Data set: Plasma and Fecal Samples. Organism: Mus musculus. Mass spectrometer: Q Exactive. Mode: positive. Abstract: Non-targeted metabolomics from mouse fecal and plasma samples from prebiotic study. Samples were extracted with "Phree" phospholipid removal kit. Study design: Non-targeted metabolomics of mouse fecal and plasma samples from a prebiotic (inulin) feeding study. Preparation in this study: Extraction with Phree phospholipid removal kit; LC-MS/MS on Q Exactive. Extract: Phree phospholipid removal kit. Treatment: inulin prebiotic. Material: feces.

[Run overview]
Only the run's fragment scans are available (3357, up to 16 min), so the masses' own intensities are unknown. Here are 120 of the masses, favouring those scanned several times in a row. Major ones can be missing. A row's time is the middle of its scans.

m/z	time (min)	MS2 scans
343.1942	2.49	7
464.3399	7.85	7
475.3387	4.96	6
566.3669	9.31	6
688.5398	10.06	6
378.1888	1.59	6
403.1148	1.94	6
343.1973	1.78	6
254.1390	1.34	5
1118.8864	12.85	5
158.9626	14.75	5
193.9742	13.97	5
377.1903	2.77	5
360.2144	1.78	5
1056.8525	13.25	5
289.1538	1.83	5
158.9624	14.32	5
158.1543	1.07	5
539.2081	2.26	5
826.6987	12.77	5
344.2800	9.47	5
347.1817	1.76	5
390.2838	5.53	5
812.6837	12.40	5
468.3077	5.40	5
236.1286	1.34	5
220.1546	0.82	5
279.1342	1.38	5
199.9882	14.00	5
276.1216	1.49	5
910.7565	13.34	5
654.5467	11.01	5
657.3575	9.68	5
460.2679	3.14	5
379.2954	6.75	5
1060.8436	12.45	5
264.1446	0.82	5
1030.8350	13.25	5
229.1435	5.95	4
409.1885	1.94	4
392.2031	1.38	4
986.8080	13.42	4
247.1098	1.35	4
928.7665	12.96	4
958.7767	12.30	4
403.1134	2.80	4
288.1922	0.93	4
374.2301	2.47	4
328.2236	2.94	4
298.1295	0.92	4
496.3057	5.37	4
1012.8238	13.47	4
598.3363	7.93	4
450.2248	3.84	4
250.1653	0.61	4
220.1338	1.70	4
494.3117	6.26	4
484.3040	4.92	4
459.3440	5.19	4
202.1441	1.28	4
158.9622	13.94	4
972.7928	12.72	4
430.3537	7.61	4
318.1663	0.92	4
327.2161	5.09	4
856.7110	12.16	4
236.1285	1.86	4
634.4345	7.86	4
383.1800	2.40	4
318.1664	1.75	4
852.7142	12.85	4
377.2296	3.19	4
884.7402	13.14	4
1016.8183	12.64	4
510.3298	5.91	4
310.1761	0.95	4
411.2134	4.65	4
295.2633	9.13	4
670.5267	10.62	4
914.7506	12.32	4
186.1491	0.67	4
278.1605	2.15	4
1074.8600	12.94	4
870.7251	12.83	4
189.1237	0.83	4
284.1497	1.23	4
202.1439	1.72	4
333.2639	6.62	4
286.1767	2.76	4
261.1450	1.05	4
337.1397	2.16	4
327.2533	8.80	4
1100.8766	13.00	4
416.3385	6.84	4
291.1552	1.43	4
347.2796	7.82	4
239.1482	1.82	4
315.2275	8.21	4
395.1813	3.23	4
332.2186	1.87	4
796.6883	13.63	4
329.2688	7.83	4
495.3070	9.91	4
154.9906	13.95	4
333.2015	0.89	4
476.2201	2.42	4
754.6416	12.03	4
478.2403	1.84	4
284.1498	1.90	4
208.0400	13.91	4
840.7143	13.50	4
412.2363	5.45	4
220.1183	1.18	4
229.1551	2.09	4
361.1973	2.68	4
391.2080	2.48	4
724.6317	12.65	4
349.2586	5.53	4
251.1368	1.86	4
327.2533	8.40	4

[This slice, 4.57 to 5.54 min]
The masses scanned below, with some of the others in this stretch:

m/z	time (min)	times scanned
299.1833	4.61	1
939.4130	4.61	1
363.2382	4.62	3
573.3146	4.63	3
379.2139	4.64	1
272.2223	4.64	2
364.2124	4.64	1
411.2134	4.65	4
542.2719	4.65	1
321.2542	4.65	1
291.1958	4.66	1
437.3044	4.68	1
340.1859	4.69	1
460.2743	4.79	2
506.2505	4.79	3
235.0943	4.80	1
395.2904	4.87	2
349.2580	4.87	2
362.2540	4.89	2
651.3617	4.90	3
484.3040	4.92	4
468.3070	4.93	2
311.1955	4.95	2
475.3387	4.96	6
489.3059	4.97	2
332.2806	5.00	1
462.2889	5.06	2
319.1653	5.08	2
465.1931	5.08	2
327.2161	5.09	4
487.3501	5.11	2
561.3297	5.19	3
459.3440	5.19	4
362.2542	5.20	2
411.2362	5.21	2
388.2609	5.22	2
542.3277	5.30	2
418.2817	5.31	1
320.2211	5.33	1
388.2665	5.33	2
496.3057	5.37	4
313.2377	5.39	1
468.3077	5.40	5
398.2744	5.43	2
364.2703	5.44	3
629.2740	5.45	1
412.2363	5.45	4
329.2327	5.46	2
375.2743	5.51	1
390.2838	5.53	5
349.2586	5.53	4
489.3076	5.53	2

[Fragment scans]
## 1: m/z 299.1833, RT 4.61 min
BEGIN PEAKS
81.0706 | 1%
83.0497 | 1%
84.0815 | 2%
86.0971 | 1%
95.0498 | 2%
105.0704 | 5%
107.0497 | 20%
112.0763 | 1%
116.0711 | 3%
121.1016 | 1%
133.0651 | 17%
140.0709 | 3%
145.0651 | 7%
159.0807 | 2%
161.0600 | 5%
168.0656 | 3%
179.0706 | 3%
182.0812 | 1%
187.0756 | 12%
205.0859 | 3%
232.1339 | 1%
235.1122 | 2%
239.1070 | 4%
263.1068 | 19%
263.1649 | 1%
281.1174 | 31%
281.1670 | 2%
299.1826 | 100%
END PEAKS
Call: The ion is C14H28NaO5+. This ion alone may not settle the call.

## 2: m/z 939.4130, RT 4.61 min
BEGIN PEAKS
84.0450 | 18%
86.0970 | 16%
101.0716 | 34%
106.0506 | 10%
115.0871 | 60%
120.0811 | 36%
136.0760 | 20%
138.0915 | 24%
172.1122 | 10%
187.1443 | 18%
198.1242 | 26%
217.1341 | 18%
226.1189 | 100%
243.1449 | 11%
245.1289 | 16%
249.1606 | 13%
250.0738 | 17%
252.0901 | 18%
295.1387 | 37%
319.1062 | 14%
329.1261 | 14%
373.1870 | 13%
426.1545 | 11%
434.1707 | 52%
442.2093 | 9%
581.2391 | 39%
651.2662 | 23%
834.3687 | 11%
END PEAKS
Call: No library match. Formula: undetermined. Small ions: 172.1122 C12H14N+, 136.0760 C8H10NO+, 120.0811 C8H10N+, 115.0871 C5H11N2O+, 106.0506 C3H8NO3+, 101.0716 C4H9N2O+, 86.0970 C5H12N+, 84.0450 C4H6NO+. Commonly read as 136.0760 (tyrosine immonium), 120.0811 (phenylalanine immonium), 86.0970 (leucine or isoleucine immonium), though other structures fit.

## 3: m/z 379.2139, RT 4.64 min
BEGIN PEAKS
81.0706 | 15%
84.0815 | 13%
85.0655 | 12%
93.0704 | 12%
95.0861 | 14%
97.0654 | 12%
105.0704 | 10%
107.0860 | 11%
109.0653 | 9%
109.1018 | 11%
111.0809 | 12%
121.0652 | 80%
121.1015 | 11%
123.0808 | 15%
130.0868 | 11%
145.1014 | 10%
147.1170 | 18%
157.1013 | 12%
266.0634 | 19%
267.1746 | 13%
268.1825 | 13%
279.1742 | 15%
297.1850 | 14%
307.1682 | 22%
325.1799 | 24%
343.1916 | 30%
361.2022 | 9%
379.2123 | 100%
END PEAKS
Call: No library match. Candidate ion formulas, none certain: C22H27N4O2+, score 0.61. If right, neutral C22H26N4O2, [M+H]+. Under C22H27N4O2+: assigned product ions: 361.2022 C22H25N4O+, 343.1916 C22H23N4+, 297.1850 C20H25O2+, 279.1742 C20H23O+, 268.1825 C17H22N3+, 267.1746 C19H23O+, 157.1013 C12H13+, 147.1170 C11H15+, 145.1014 C11H13+, 130.0868 C6H12NO2+, 123.0808 C8H11O+, 121.1015 C9H13+, 121.0652 C8H9O+, 111.0809 C7H11O+, 109.1018 C8H13+, 109.0653 C7H9O+, 107.0860 C8H11+, 105.0704 C8H9+, 97.0654 C6H9O+, 95.0861 C7H11+, 93.0704 C7H9+, 85.0655 C5H9O+, 84.0815 C5H10N+, 81.0706 C6H9+.

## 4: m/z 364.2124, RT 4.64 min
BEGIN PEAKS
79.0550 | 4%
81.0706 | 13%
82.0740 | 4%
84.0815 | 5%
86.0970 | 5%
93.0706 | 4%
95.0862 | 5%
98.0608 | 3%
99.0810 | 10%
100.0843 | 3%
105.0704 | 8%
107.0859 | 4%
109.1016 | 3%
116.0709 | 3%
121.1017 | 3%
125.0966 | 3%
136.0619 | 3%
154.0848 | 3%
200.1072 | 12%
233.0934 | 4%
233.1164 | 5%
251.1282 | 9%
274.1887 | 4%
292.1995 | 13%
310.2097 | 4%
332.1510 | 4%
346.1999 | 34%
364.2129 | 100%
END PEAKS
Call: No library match. Formula: undetermined. Small ions: 125.0966 C8H13O+, 121.1017 C9H13+, 116.0709 C5H10NO2+, 109.1016 C8H13+, 107.0859 C8H11+, 105.0704 C8H9+, 99.0810 C6H11O+, 98.0608 C5H8NO+, 95.0862 C7H11+, 93.0706 C7H9+, 86.0970 C5H12N+, 84.0815 C5H10N+, 81.0706 C6H9+, 79.0550 C6H7+. Commonly read as 84.0815 (lysine or pipecolate immonium), though other structures fit.

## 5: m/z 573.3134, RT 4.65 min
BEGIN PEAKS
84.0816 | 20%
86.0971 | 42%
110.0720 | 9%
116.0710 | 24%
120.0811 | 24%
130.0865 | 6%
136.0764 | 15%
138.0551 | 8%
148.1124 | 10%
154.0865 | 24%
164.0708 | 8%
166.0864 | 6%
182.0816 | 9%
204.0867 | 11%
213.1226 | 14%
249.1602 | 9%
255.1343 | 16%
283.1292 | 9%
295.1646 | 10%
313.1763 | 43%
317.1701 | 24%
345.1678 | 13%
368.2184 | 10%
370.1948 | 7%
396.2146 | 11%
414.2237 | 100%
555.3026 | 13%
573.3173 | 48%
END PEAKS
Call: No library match. Candidate ion formulas, none certain: C26H45N4O10+, score 0.38. Mass differences fit H2O to 555.3026. Small ions: 148.1124 C10H14N+, 136.0764 C8H10NO+, 120.0811 C8H10N+, 116.0710 C5H10NO2+, 86.0971 C5H12N+, 84.0816 C5H10N+. Commonly read as 120.0811 (phenylalanine immonium), 86.0971 (leucine or isoleucine immonium), 84.0816 (lysine or pipecolate immonium), though other structures fit.

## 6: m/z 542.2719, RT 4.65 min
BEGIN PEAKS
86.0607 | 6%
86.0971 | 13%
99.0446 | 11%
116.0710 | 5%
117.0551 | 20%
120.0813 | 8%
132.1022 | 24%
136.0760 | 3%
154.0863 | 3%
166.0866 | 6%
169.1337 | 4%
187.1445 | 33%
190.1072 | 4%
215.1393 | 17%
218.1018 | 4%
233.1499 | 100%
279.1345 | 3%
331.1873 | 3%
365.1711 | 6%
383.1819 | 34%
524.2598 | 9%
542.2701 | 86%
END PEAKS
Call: Likely formula C25H39N3O10 ([M+H]+, ion C25H40N3O10+).
Annotated peaks:
  m/z 542.2701 C25H40N3O10+ (precursor)
  m/z 524.2598 C25H38N3O9+
  m/z 383.1819 C18H27N2O7+
  m/z 365.1711 C18H25N2O6+
  m/z 233.1499 C10H21N2O4+
  m/z 215.1393 C10H19N2O3+
  m/z 190.1072 C8H16NO4+
  m/z 187.1445 C9H19N2O2+
  m/z 169.1337 C9H17N2O+
  m/z 166.0866 C9H12NO2+
  m/z 132.1022 C6H14NO2+
  m/z 120.0813 C8H10N+
  m/z 117.0551 C5H9O3+
  m/z 116.0710 C5H10NO2+
  m/z 99.0446 C5H7O2+
  m/z 86.0971 C5H12N+
  m/z 86.0607 C4H8NO+

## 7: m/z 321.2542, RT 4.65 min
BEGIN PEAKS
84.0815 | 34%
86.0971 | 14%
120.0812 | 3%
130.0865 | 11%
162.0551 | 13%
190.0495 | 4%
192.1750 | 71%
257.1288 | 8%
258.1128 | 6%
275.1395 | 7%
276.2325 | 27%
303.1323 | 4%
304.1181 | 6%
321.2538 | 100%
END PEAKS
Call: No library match. Candidate ion formulas, none certain: C19H33N2O2+, score 0.64. Under C19H33N2O2+: fragment formulas: 276.2325 C18H30NO+, 192.1750 C13H22N+, 162.0551 C9H8NO2+, 130.0865 C6H12NO2+, 120.0812 C8H10N+, 86.0971 C5H12N+, 84.0815 C5H10N+. Mass differences fit CH3NO to 276.2325.

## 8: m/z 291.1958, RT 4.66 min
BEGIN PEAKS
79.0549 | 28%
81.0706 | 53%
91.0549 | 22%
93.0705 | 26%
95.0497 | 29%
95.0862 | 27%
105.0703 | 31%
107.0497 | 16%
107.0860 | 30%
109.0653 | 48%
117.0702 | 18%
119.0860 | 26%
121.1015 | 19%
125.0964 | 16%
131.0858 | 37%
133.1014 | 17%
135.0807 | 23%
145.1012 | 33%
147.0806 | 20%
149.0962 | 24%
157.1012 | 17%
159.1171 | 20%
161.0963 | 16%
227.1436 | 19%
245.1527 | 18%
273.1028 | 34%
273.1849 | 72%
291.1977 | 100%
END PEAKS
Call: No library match. Formula: undetermined. Mass differences fit H2O to 273.1849. Small ions: 159.1171 C12H15+, 157.1012 C12H13+, 145.1012 C11H13+, 135.0807 C9H11O+, 133.1014 C10H13+, 131.0858 C10H11+, 125.0964 C8H13O+, 121.1015 C9H13+, 119.0860 C9H11+, 117.0702 C9H9+, 109.0653 C7H9O+, 107.0860 C8H11+, 107.0497 C7H7O+, 105.0703 C8H9+, 95.0862 C7H11+, 95.0497 C6H7O+, 93.0705 C7H9+, 91.0549 C7H7+, 81.0706 C6H9+, 79.0549 C6H7+. Commonly read as 91.0549 (benzyl or tropylium), though other structures fit.

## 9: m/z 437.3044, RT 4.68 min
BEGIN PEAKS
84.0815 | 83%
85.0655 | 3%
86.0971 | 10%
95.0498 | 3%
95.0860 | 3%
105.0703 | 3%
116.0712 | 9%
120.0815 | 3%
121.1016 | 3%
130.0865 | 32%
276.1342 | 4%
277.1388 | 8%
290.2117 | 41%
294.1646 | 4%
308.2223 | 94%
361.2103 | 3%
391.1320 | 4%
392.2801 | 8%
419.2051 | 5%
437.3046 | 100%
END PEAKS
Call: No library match. Formula: undetermined. Small ions: 116.0712 C5H10NO2+, 86.0971 C5H12N+, 84.0815 C5H10N+. Commonly read as 84.0815 (lysine or pipecolate immonium), though other structures fit.

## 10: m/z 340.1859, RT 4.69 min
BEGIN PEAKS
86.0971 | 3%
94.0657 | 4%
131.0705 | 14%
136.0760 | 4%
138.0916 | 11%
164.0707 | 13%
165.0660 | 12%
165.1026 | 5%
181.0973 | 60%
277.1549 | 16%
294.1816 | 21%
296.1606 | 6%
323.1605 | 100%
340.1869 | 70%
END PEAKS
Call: Likely formula C16H25N3O5 ([M+H]+, ion C16H26N3O5+).
Annotated peaks:
  m/z 340.1869 C16H26N3O5+ (precursor)
  m/z 323.1605 C16H23N2O5+
  m/z 296.1606 C14H22N3O4+
  m/z 294.1816 C15H24N3O3+
  m/z 277.1549 C15H21N2O3+
  m/z 181.0973 C9H13N2O2+
  m/z 165.1026 C9H13N2O+
  m/z 165.0660 C8H9N2O2+
  m/z 164.0707 C9H10NO2+
  m/z 138.0916 C8H12NO+
  m/z 131.0705 C6H11O3+

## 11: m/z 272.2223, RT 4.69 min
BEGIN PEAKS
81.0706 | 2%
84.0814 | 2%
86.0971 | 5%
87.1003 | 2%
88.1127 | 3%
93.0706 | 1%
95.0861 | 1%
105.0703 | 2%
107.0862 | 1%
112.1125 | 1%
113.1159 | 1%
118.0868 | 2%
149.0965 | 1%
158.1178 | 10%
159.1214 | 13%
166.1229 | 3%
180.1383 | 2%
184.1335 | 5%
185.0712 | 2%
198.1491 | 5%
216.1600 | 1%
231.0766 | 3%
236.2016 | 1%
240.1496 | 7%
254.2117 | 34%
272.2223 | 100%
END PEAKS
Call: Likely formula C15H29NO3 ([M+H]+, ion C15H30NO3+).
Candidates for C15H29NO3 [M+H]+, with the chance of each:
  CCC(C)CNC(=O)CCCCCCCCC(=O)O (in silico), p=0.07
  CCCCCNC(=O)CCCCCCCCC(=O)O (in silico), p=0.03
  other, p=0.90
Annotated peaks:
  m/z 272.2223 C15H30NO3+ (precursor)
  m/z 254.2117 C15H28NO2+
  m/z 198.1491 C11H20NO2+
  m/z 184.1335 C10H18NO2+
  m/z 158.1178 C8H16NO2+
  m/z 118.0868 C5H12NO2+
  m/z 112.1125 C7H14N+
  m/z 105.0703 C8H9+
  m/z 88.1127 C5H14N+
  m/z 86.0971 C5H12N+
  m/z 84.0814 C5H10N+
  m/z 81.0706 C6H9+

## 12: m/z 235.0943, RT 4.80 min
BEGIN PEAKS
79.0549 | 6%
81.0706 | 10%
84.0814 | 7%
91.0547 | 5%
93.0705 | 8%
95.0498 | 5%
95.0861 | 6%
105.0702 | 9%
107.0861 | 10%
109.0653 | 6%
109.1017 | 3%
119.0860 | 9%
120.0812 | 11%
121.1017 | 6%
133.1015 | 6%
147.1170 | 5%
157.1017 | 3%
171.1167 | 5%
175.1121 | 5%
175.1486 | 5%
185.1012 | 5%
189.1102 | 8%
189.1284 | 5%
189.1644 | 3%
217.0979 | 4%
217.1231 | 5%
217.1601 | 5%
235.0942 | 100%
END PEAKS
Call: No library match. Formula: undetermined. Small ions: 133.1015 C10H13+, 121.1017 C9H13+, 119.0860 C9H11+, 109.1017 C8H13+, 109.0653 C7H9O+, 107.0861 C8H11+, 105.0702 C8H9+, 95.0861 C7H11+, 95.0498 C6H7O+, 93.0705 C7H9+, 91.0547 C7H7+, 84.0814 C5H10N+, 81.0706 C6H9+, 79.0549 C6H7+. Commonly read as 91.0547 (benzyl or tropylium), 84.0814 (lysine or pipecolate immonium), though other structures fit.

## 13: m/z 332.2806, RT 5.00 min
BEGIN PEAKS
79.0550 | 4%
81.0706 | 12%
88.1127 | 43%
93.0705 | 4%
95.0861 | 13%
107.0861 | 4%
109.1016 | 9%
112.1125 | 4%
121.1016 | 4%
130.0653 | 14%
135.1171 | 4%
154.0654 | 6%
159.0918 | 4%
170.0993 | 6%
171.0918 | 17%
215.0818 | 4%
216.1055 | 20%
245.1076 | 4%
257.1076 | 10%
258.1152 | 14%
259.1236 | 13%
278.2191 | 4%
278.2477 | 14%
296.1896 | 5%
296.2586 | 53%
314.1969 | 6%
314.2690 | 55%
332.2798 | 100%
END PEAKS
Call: Tentative composition C18H38NO4+.
Annotated peaks:
  m/z 332.2798 C18H38NO4+ (precursor)
  m/z 314.2690 C18H36NO3+
  m/z 296.2586 C18H34NO2+
  m/z 278.2477 C18H32NO+
  m/z 135.1171 C10H15+
  m/z 121.1016 C9H13+
  m/z 112.1125 C7H14N+
  m/z 109.1016 C8H13+
  m/z 107.0861 C8H11+
  m/z 95.0861 C7H11+
  m/z 93.0705 C7H9+
  m/z 88.1127 C5H14N+
  m/z 81.0706 C6H9+
  m/z 79.0550 C6H7+

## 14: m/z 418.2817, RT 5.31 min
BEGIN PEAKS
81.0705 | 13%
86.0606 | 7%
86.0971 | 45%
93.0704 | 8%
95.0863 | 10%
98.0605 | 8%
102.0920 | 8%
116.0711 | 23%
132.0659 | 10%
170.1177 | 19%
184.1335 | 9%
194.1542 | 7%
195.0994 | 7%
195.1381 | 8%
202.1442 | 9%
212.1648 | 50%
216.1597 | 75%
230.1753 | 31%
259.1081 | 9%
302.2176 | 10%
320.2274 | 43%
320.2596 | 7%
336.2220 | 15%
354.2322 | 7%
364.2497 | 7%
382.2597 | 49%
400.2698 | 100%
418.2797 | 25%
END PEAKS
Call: Likely formula C21H39NO7 ([M+H]+, ion C21H40NO7+).
Annotated peaks:
  m/z 418.2797 C21H40NO7+ (precursor)
  m/z 400.2698 C21H38NO6+
  m/z 382.2597 C21H36NO5+
  m/z 364.2497 C21H34NO4+
  m/z 320.2596 C20H34NO2+
  m/z 230.1753 C12H24NO3+
  m/z 216.1597 C11H22NO3+
  m/z 212.1648 C12H22NO2+
  m/z 202.1442 C10H20NO3+
  m/z 195.1381 C12H19O2+
  m/z 194.1542 C12H20NO+
  m/z 184.1335 C10H18NO2+
  m/z 170.1177 C9H16NO2+
  m/z 132.0659 C5H10NO3+
  m/z 116.0711 C5H10NO2+
  m/z 102.0920 C5H12NO+
  m/z 98.0605 C5H8NO+
  m/z 95.0863 C7H11+
  m/z 93.0704 C7H9+
  m/z 86.0971 C5H12N+
  m/z 86.0606 C4H8NO+
  m/z 81.0705 C6H9+

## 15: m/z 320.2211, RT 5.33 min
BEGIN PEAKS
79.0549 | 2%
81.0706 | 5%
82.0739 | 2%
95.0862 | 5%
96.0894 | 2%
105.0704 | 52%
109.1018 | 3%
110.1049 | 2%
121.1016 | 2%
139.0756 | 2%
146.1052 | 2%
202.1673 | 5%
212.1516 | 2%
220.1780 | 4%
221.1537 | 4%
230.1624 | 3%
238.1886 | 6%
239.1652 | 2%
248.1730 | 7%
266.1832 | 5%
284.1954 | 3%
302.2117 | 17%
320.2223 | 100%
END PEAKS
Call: Tentative composition C19H30NO3+.
Candidates for C19H29NO3 [M+H]+, with the chance of each:
  CC12CCC3C(CCC4CC(=O)C(=NO)CC43C)C1CCC2O, p=0.14
  CC1(O)CCC2C(CCC3C2CCC2(C)C(=O)C(=NO)CC32)C1, p=0.04
  CC1CC2CN3C(CCC4(C)C5(C)CCCC34OC(=O)C5)(C1)O2, p=0.04
  other, p=0.78
Annotated peaks:
  m/z 320.2223 C19H30NO3+ (precursor)
  m/z 302.2117 C19H28NO2+
  m/z 221.1537 C14H21O2+
  m/z 109.1018 C8H13+
  m/z 105.0704 C8H9+
  m/z 95.0862 C7H11+
  m/z 81.0706 C6H9+

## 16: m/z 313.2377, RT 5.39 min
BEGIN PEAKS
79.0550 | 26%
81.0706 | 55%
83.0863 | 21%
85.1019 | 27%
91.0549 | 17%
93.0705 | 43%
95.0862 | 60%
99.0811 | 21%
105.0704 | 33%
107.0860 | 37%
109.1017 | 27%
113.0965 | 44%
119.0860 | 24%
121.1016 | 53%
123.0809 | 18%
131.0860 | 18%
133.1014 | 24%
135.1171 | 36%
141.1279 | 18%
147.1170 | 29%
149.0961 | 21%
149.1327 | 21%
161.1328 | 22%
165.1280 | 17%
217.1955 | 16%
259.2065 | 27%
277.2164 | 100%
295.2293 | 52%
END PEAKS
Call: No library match. Formula: undetermined. Mass differences fit 2 H2O to 277.2164, 3 H2O to 259.2065. Small ions: 165.1280 C11H17O+, 149.1327 C11H17+, 141.1279 C9H17O+, 135.1171 C10H15+, 123.0809 C8H11O+, 121.1016 C9H13+, 113.0965 C7H13O+, 109.1017 C8H13+, 107.0860 C8H11+, 105.0704 C8H9+, 99.0811 C6H11O+, 95.0862 C7H11+, 93.0705 C7H9+, 91.0549 C7H7+, 85.1019 C6H13+, 83.0863 C6H11+, 81.0706 C6H9+, 79.0550 C6H7+. Commonly read as 91.0549 (benzyl or tropylium), though other structures fit.

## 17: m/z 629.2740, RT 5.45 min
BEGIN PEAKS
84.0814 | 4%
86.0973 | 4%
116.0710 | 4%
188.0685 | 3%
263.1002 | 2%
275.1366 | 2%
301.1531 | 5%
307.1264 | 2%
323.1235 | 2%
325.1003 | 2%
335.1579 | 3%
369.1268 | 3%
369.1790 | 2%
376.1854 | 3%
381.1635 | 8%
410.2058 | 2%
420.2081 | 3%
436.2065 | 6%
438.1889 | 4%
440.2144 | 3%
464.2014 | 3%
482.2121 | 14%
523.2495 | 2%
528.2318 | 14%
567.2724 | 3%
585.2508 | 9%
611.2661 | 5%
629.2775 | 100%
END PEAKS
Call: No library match. Candidate ion formulas, none certain: C25H45N2O16+, score 0.08. Mass differences fit H2O to 611.2661. Small ions: 116.0710 C5H10NO2+, 86.0973 C5H12N+, 84.0814 C5H10N+. Commonly read as 86.0973 (leucine or isoleucine immonium), 84.0814 (lysine or pipecolate immonium), though other structures fit.

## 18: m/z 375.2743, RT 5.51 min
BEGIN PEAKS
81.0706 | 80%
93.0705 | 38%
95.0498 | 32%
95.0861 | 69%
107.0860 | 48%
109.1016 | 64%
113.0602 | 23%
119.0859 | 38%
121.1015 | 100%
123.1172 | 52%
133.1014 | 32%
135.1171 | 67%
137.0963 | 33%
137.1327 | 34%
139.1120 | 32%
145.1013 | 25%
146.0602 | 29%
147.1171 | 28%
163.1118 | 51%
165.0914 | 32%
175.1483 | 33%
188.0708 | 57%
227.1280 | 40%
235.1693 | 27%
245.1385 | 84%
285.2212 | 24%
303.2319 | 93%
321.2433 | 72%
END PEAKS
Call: Likely formula C20H38O6 ([M+H]+, ion C20H39O6+).
Annotated peaks:
  m/z 321.2433 C20H33O3+
  m/z 303.2319 C20H31O2+
  m/z 285.2212 C20H29O+
  m/z 245.1385 C12H21O5+
  m/z 175.1483 C13H19+
  m/z 165.0914 C10H13O2+
  m/z 163.1118 C11H15O+
  m/z 147.1171 C11H15+
  m/z 145.1013 C11H13+
  m/z 139.1120 C9H15O+
  m/z 137.1327 C10H17+
  m/z 137.0963 C9H13O+
  m/z 135.1171 C10H15+
  m/z 133.1014 C10H13+
  m/z 123.1172 C9H15+
  m/z 121.1015 C9H13+
  m/z 119.0859 C9H11+
  m/z 113.0602 C6H9O2+
  m/z 109.1016 C8H13+
  m/z 107.0860 C8H11+
  m/z 95.0861 C7H11+
  m/z 95.0498 C6H7O+
  m/z 93.0705 C7H9+
  m/z 81.0706 C6H9+

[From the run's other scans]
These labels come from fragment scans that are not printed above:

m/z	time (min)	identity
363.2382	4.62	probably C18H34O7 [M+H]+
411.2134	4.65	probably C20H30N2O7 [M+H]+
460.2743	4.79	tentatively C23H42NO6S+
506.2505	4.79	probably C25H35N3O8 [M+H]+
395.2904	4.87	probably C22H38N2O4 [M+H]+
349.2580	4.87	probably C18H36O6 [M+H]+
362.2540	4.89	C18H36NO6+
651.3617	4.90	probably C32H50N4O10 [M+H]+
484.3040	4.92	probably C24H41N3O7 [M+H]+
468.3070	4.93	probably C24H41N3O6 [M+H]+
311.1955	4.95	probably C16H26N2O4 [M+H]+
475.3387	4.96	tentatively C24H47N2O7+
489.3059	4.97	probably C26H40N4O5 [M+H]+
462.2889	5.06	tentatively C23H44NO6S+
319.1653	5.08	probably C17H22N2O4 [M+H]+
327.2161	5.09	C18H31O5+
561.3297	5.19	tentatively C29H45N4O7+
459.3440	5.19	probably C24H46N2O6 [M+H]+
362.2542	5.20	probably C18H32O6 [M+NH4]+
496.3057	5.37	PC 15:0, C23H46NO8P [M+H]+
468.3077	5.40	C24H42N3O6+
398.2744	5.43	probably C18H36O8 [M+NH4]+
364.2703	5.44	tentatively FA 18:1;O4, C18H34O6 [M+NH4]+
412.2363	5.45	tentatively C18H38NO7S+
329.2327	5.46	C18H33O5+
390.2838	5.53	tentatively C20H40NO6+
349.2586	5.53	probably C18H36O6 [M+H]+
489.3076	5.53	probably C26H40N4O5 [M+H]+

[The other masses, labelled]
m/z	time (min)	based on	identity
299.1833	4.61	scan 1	probably C14H28NaO5+
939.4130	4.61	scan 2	unlabelled
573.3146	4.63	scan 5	unlabelled
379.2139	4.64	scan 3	unlabelled
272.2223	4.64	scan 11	probably C15H29NO3 [M+H]+
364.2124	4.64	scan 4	unlabelled
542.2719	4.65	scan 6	probably C25H39N3O10 [M+H]+
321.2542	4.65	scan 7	unlabelled
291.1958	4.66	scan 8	unlabelled
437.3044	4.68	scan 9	unlabelled
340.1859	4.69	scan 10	probably C16H25N3O5 [M+H]+
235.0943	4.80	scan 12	unlabelled
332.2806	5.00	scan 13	tentatively C18H38NO4+
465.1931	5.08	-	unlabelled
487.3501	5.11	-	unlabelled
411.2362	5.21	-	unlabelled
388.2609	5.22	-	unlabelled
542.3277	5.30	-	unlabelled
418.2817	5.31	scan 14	probably C21H39NO7 [M+H]+
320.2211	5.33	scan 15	tentatively C19H30NO3+
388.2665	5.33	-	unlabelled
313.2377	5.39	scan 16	unlabelled
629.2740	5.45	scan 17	unlabelled
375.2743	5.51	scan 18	probably C20H38O6 [M+H]+